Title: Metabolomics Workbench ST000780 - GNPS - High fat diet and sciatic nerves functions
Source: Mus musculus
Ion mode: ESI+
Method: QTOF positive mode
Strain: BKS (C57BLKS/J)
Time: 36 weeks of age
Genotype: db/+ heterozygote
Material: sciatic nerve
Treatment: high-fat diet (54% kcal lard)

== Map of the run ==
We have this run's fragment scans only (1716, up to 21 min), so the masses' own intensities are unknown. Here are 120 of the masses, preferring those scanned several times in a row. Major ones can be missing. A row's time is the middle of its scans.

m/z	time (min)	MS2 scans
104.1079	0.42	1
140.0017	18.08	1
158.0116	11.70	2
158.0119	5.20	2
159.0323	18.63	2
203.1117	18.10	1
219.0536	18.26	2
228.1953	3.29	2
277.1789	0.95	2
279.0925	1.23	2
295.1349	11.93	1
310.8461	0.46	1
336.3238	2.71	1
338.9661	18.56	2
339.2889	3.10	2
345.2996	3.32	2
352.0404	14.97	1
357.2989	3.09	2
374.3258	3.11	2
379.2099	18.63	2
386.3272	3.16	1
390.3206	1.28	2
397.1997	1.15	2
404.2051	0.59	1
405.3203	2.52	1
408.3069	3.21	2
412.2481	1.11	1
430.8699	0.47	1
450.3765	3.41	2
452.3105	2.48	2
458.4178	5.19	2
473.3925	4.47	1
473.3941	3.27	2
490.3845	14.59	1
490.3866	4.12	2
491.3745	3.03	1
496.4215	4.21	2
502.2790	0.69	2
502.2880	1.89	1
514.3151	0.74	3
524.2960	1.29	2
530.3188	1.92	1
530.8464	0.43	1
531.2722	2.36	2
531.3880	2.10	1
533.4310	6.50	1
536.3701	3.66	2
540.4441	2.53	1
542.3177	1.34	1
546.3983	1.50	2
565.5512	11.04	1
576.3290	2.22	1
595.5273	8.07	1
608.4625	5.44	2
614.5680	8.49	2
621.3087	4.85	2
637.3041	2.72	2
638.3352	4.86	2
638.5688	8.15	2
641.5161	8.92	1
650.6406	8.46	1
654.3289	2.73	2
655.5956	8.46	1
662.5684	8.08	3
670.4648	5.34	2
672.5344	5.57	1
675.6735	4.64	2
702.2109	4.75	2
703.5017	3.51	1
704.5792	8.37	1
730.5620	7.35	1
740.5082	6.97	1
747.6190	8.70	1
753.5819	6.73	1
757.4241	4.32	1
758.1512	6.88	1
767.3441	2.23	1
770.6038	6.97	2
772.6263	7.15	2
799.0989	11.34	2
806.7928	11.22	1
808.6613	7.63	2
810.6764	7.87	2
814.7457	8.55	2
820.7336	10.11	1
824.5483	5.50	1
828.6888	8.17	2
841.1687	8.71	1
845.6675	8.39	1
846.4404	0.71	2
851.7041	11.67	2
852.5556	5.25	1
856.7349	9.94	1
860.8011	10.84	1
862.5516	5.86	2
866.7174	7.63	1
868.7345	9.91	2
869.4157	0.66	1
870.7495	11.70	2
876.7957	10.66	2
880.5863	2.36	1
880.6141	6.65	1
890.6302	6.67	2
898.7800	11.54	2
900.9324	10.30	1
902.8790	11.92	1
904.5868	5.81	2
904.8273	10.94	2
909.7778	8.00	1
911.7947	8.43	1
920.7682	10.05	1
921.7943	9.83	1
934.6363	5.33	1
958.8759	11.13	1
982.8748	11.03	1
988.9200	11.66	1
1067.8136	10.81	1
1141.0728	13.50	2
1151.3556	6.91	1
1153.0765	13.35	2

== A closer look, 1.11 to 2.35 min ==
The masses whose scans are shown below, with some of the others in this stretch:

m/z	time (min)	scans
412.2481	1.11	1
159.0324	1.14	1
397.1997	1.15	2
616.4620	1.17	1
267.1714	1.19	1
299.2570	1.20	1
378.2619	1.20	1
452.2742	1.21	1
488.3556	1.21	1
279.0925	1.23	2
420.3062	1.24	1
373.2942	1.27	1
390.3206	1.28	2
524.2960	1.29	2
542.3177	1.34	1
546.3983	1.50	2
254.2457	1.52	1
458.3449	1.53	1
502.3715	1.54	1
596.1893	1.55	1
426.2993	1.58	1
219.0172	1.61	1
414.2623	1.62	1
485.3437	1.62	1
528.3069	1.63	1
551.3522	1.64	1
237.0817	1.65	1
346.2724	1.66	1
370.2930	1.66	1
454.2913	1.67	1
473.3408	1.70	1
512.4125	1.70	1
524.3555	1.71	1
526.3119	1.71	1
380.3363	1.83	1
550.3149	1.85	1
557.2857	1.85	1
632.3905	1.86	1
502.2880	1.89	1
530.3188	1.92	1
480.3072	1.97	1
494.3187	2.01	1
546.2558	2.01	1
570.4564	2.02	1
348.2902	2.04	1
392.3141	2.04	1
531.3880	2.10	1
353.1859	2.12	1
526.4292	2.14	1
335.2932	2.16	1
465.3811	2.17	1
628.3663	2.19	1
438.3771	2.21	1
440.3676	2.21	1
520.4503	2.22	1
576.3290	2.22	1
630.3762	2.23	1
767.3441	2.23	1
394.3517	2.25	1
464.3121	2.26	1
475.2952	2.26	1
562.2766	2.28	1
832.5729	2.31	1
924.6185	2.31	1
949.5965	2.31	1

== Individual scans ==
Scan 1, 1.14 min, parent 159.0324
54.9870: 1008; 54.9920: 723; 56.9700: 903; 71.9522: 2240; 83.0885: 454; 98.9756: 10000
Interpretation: Reads as inorganic or metal-containing ion. Confidence 0.80.

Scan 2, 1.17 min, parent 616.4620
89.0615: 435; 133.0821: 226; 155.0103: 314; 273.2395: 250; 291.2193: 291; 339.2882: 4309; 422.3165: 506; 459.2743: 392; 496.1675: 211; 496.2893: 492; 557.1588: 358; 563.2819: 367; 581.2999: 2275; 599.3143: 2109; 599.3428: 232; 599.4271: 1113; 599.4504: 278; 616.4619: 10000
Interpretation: Best ion formula, uncertain: C30H66NO11+. This spectrum alone may not be enough to confirm it.

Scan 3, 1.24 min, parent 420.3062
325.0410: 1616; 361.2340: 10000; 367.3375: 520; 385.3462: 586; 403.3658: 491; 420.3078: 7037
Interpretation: Likely formula C23H43NO4 ([M+Na]+, ion C23H43NNaO4+). Confidence 0.87.
Peaks:
  361.2340 C20H34NaO4+ loss of C3H9N
  420.3078 C23H43NNaO4+ precursor

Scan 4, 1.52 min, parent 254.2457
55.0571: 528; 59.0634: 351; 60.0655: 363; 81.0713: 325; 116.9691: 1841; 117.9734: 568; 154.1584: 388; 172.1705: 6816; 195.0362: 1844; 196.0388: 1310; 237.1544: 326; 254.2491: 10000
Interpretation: Likely formula C16H31NO ([M+H]+, ion C16H32NO+). Confidence 0.88.
Candidates for C16H31NO [M+H]+, with the chance of each:
  N-cyclohexyldecanamide, CCCCCCCCCC(=O)NC1CCCCC1, p=0.48
  other, p=0.52
Peaks:
  154.1584 C10H20N+ loss of C6H12O
  172.1705 C10H22NO+ loss of C6H10
  254.2491 C16H32NO+ precursor

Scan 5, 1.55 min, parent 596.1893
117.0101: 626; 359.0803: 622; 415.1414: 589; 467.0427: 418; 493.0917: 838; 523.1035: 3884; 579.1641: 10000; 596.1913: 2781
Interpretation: Precursor loses NH3 to 579.1641. No formula scored well. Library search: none.

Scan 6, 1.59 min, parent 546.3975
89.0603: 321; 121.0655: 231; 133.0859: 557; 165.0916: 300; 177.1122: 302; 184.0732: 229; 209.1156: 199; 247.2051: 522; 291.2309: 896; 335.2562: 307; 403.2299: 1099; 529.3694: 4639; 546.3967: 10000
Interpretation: Likely formula C29H52O8 ([M+NH4]+, ion C29H56NO8+).

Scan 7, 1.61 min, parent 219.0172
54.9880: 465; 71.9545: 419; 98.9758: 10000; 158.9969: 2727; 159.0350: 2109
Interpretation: Reads as metal adduct ion. Confidence 0.66.

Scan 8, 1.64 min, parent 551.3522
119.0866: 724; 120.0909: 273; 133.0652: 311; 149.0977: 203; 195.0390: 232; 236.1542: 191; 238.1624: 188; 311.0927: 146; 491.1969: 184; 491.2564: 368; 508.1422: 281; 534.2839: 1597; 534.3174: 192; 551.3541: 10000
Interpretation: Best ion formula, uncertain: C29H52NaO8+. This ion alone may not settle the call.

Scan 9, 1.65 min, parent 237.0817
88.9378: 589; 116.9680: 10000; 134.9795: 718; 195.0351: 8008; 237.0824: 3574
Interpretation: Reads as inorganic or metal-containing ion. Confidence 0.93.

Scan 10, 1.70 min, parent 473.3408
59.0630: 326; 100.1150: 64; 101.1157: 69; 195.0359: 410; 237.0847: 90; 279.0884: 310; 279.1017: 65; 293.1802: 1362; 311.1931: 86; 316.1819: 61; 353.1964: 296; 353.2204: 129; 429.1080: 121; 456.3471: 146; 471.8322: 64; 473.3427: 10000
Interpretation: Best ion formula, uncertain: C24H50NaO7+. This ion alone may not settle the call.

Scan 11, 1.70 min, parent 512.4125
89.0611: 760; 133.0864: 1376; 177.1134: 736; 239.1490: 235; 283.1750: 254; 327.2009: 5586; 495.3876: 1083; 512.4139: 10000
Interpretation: Likely formula C26H54O8 ([M+NH4]+, ion C26H58NO8+). Confidence 0.97.
Candidates for C26H54O8 [M+NH4]+, with the chance of each:
  Dodecylheptaglycol, CCCCCCCCCCCCOCCOCCOCCOCCOCCOCCOCCO, p=0.18
  CCCCCCCCCCC(C)OCCOCCOCCOCCOCCOCCOCCO (in silico), p=0.07
  CCCCCCCC(CCCC)OCCOCCOCCOCCOCCOCCOCCO, p=0.06
  other, p=0.69
Peaks:
  133.0864 C6H13O3+
  177.1134 C8H17O4+
  239.1490 C10H23O6+
  283.1750 C12H27O7+
  327.2009 C14H31O8+ loss of C12H27N
  495.3876 C26H55O8+ loss of NH3
  512.4139 C26H58NO8+ precursor

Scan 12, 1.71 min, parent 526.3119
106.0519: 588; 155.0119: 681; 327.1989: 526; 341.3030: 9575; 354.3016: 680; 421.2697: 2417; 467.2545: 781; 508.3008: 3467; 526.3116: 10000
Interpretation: Tentative: LPS 18:0 (C24H48NO9P, [M+H]+). The spectrum gives chain length, not branching or attachment site.
Peaks:
  341.3030 C21H41O3+ loss of C3H8NO6P
  354.3016 C21H40NO3+ loss of C3H9O6P
  421.2697 C21H42O6P+ loss of C3H7NO3
  526.3116 C24H49NO9P+ precursor

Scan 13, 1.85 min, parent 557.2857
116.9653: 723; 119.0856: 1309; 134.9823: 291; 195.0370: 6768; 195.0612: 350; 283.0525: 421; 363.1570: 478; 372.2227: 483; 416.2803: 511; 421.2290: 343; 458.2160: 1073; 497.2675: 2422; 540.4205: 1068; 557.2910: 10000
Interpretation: Precursor loses C2H4O2 to 497.2675. By mass alone: 119.0856 C9H11+. No formula scored well. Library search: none.

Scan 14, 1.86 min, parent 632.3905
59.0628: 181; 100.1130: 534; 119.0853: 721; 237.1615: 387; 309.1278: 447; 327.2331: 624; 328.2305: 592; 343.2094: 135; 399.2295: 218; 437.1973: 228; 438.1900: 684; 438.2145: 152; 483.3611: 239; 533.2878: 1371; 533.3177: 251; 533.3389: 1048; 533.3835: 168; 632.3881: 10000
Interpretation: By mass alone: 119.0853 C9H11+, 100.1130 C6H14N+. No formula scored well. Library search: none.

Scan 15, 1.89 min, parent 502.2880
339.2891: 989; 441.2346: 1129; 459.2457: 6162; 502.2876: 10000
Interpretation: LPE 18:1, C23H46NO7P, [M+Na]+ (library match).
Peaks:
  459.2457 C21H41NaO7P+ loss of C2H5N
  502.2876 C23H46NNaO7P+ precursor

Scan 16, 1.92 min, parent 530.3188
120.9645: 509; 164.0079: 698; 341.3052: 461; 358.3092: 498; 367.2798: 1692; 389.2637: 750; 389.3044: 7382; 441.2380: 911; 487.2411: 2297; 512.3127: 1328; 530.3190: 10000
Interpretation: LPE 22:4, C27H48NO7P, [M+H]+; lysophosphatidylethanolamine by its class-specific fragments.
Peaks:
  341.3052 C21H41O3+ loss of C6H8NO4P
  358.3092 C24H40NO+ loss of C3H9O6P
  389.3044 C25H41O3+ loss of C2H8NO4P
  441.2380 C23H38O6P+ loss of C4H11NO
  512.3127 C27H47NO6P+ loss of H2O
  530.3190 C27H49NO7P+ precursor

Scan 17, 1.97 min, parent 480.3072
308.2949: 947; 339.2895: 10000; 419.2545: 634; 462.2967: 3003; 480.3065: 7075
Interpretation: Appears at about the same time as scan 15, and the two masses fit one molecule, C23H46NO7P, as [M+Na]+ there and [M+H]+ here. Fragments are those of a lysophosphatidylethanolamine. Mass fits LPE 18:1, C23H46NO7P, as [M+H]+.
Peaks:
  308.2949 C20H38NO+ loss of C3H9O6P
  339.2895 C21H39O3+ loss of C2H8NO4P
  419.2545 C21H40O6P+ loss of C2H7NO
  462.2967 C23H45NO6P+ loss of H2O
  480.3065 C23H47NO7P+ precursor

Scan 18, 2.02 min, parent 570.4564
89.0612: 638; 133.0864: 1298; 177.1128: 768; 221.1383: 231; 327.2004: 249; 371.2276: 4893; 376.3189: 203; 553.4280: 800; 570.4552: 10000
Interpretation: Likely formula C29H60O9 ([M+NH4]+, ion C29H64NO9+). Confidence 0.96.
Candidates for C29H60O9 [M+NH4]+, with the chance of each:
  CCCCCCCCCCCC(C)OCCOCCOCCOCCOCCOCCOCCOCCO, p=0.23
  CCCCCCCCCCCCCOCCOCCOCCOCCOCCOCCOCCOCCO, p=0.06
  CCCCCCC(CCCCCC)OCCOCCOCCOCCOCCOCCOCCOCCO (in silico), p=0.03
  other, p=0.68
Peaks:
  133.0864 C6H13O3+
  177.1128 C8H17O4+
  221.1383 C10H21O5+
  327.2004 C14H31O8+
  371.2276 C16H35O9+ loss of C13H29N
  553.4280 C29H61O9+ loss of NH3
  570.4552 C29H64NO9+ precursor

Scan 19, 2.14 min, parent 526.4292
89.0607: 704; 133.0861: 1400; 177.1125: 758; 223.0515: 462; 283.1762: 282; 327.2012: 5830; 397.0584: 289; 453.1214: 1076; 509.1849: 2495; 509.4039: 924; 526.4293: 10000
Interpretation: Likely formula C27H56O8 ([M+NH4]+, ion C27H60NO8+). Confidence 0.92.
Peaks:
  283.1762 C12H27O7+
  327.2012 C14H31O8+ loss of C13H29N
  509.4039 C27H57O8+ loss of NH3
  526.4293 C27H60NO8+ precursor

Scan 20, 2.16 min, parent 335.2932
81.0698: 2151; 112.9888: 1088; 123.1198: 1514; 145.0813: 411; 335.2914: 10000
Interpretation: Likely formula C22H38O2 ([M+H]+, ion C22H39O2+).

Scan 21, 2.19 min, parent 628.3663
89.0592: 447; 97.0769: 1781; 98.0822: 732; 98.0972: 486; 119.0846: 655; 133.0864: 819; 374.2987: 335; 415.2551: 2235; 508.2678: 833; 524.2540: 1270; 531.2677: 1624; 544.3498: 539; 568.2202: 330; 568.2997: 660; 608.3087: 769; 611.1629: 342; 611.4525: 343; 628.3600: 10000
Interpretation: By mass alone: 98.0972 C6H12N+, 97.0769 C5H9N2+, 89.0592 C4H9O2+. Commonly read as 89.0592 (polyethylene glycol unit), though other structures fit. No formula scored well. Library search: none.

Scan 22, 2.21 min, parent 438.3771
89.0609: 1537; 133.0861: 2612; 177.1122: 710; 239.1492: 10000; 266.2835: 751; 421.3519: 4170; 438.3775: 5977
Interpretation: Likely formula C23H48O6 ([M+NH4]+, ion C23H52NO6+). Confidence 0.98.
Candidates for C23H48O6 [M+NH4]+, with the chance of each:
  2-[2-[2-[2-(2-tridecoxyethoxy)ethoxy]ethoxy]ethoxy]ethanol, CCCCCCCCCCCCCOCCOCCOCCOCCOCCO, p=0.20
  CCCCCCCCCCCC(C)OCCOCCOCCOCCOCCO (in silico), p=0.08
  CC(C)CC(C)CCCC(C)CCOCCOCCOCCOCCOCCO, p=0.03
  other, p=0.69
Peaks:
  239.1492 C10H23O6+ loss of C13H29N
  421.3519 C23H49O6+ loss of NH3
  438.3775 C23H52NO6+ precursor

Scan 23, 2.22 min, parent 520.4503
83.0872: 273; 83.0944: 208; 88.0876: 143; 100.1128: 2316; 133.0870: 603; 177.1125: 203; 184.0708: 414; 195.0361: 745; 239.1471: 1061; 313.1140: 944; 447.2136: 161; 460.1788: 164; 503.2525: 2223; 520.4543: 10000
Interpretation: By mass alone: 133.0870 C6H13O3+, 100.1128 C6H14N+, 88.0876 C3H10N3+. Commonly read as 133.0870 (polyethylene glycol unit), though other structures fit. No formula scored well. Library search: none.

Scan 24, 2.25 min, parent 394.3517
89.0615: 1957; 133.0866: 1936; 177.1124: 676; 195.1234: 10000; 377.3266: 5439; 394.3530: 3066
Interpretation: Likely formula C21H44O5 ([M+NH4]+, ion C21H48NO5+). Confidence 0.95.
Candidates for C21H44O5 [M+NH4]+, with the chance of each:
  2-[2-[2-(2-tridecoxyethoxy)ethoxy]ethoxy]ethanol, CCCCCCCCCCCCCOCCOCCOCCOCCO, p=0.26
  2-[2-[2-[2-(11-methyldodecoxy)ethoxy]ethoxy]ethoxy]ethanol, CC(C)CCCCCCCCCCOCCOCCOCCOCCO, p=0.03
  other, p=0.71
Peaks:
  195.1234 C8H19O5+ loss of C13H29N
  377.3266 C21H45O5+ loss of NH3
  394.3530 C21H48NO5+ precursor

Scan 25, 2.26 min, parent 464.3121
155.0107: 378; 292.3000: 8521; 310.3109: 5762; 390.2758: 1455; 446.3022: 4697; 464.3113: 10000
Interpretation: Lipid LPE O-18:2 (C23H46NO6P, [M+H]+); chains and positions are not fixed. Confidence 0.95.
Peaks:
  155.0107 C3H8O5P+
  292.3000 C20H38N+ loss of C3H9O6P
  310.3109 C20H40NO+ loss of C3H7O5P
  390.2758 C20H41NO4P+ loss of C3H6O2
  446.3022 C23H45NO5P+ loss of H2O
  464.3113 C23H47NO6P+ precursor

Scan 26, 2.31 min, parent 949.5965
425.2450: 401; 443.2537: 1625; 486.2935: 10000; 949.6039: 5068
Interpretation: Elutes with scan 25, and together they fit one molecule, C23H46NO6P, as [M+H]+ there and [2M+Na]+ here. Lipid LPE O-18:2 (C23H46NO6P, [2M+Na]+); chains and positions are not fixed. This ion alone may not settle the call. Confidence 0.91.

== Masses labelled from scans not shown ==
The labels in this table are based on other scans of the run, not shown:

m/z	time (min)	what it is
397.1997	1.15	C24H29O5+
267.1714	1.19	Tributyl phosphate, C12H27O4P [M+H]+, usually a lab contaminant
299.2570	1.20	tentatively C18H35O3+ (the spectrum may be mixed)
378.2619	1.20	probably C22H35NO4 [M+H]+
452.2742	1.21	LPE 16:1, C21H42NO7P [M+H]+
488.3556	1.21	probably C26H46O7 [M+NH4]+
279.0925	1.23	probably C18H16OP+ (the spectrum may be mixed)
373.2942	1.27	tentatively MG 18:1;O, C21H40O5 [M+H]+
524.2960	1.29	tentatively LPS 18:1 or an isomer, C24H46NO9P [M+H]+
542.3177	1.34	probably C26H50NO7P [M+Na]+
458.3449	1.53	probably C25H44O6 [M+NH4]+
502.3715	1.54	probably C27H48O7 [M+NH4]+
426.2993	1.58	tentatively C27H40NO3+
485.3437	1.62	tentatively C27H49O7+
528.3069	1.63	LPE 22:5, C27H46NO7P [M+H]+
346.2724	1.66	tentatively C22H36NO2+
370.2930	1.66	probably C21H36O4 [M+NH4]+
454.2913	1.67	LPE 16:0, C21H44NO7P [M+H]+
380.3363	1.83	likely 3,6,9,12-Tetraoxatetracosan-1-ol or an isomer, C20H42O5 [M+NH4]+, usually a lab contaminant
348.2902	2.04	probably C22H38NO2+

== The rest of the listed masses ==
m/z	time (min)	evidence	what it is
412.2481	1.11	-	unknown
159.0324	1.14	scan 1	probably an inorganic or metal-containing ion
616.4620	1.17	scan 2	tentatively C30H66NO11+
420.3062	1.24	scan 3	probably C23H43NO4 [M+Na]+
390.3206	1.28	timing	probably [M+NH4]+ of the molecule that gives 373.2942 (tentatively MG 18:1;O)
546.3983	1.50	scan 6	probably C29H52O8 [M+NH4]+
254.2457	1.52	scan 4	probably C16H31NO [M+H]+
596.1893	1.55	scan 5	unknown
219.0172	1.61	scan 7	probably a metal adduct ion
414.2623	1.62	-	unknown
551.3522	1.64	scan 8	tentatively C29H52NaO8+
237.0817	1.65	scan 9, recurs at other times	probably an inorganic or metal-containing ion (perhaps background, or a peak's tail)
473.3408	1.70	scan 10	tentatively C24H50NaO7+
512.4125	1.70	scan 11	probably C26H54O8 [M+NH4]+, in a PEG-type series, so probably a contaminant
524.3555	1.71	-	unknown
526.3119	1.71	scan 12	tentatively LPS 18:0 or an isomer, C24H48NO9P [M+H]+
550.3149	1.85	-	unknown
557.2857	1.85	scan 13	unknown
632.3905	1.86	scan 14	unknown
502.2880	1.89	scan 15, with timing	probably [M+Na]+ of the molecule that gives 480.3072 (LPE 18:1)
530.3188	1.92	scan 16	LPE 22:4, C27H48NO7P [M+H]+
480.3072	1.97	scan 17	LPE 18:1, C23H46NO7P [M+H]+
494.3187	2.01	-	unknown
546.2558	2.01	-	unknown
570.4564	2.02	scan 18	probably C29H60O9 [M+NH4]+
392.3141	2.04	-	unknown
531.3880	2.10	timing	probably [M+Na]+ of the molecule that gives 526.4292 (C27H56O8)
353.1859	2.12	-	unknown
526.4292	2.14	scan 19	probably C27H56O8 [M+NH4]+
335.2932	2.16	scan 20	probably C22H38O2 [M+H]+
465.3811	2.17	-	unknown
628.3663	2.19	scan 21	unknown
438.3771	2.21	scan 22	probably C23H48O6 [M+NH4]+
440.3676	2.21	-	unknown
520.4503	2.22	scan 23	unknown
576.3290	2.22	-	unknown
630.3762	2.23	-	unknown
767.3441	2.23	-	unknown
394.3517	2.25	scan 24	probably C21H44O5 [M+NH4]+
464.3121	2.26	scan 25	LPE O-18:2, C23H46NO6P [M+H]+
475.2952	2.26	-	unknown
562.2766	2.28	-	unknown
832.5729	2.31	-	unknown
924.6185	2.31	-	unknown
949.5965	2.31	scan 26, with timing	probably [2M+Na]+ of the molecule that gives 464.3121 (LPE O-18:2)

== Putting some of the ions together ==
- At 1.27 min, 2 masses probably come from one molecule, tentatively MG 18:1;O (C21H40O5): 373.2942 [M+H]+ and 390.3206 [M+NH4]+.
- At 1.97 min, 2 masses probably come from one molecule, LPE 18:1 (C23H46NO7P): 480.3072 [M+H]+ and 502.2880 [M+Na]+.
- At 2.14 min, 2 masses probably come from one molecule, C27H56O8: 526.4292 [M+NH4]+ and 531.3880 [M+Na]+.
- At 2.26 min, 2 masses probably come from one molecule, LPE O-18:2 (C23H46NO6P): 464.3121 [M+H]+ and 949.5965 [2M+Na]+.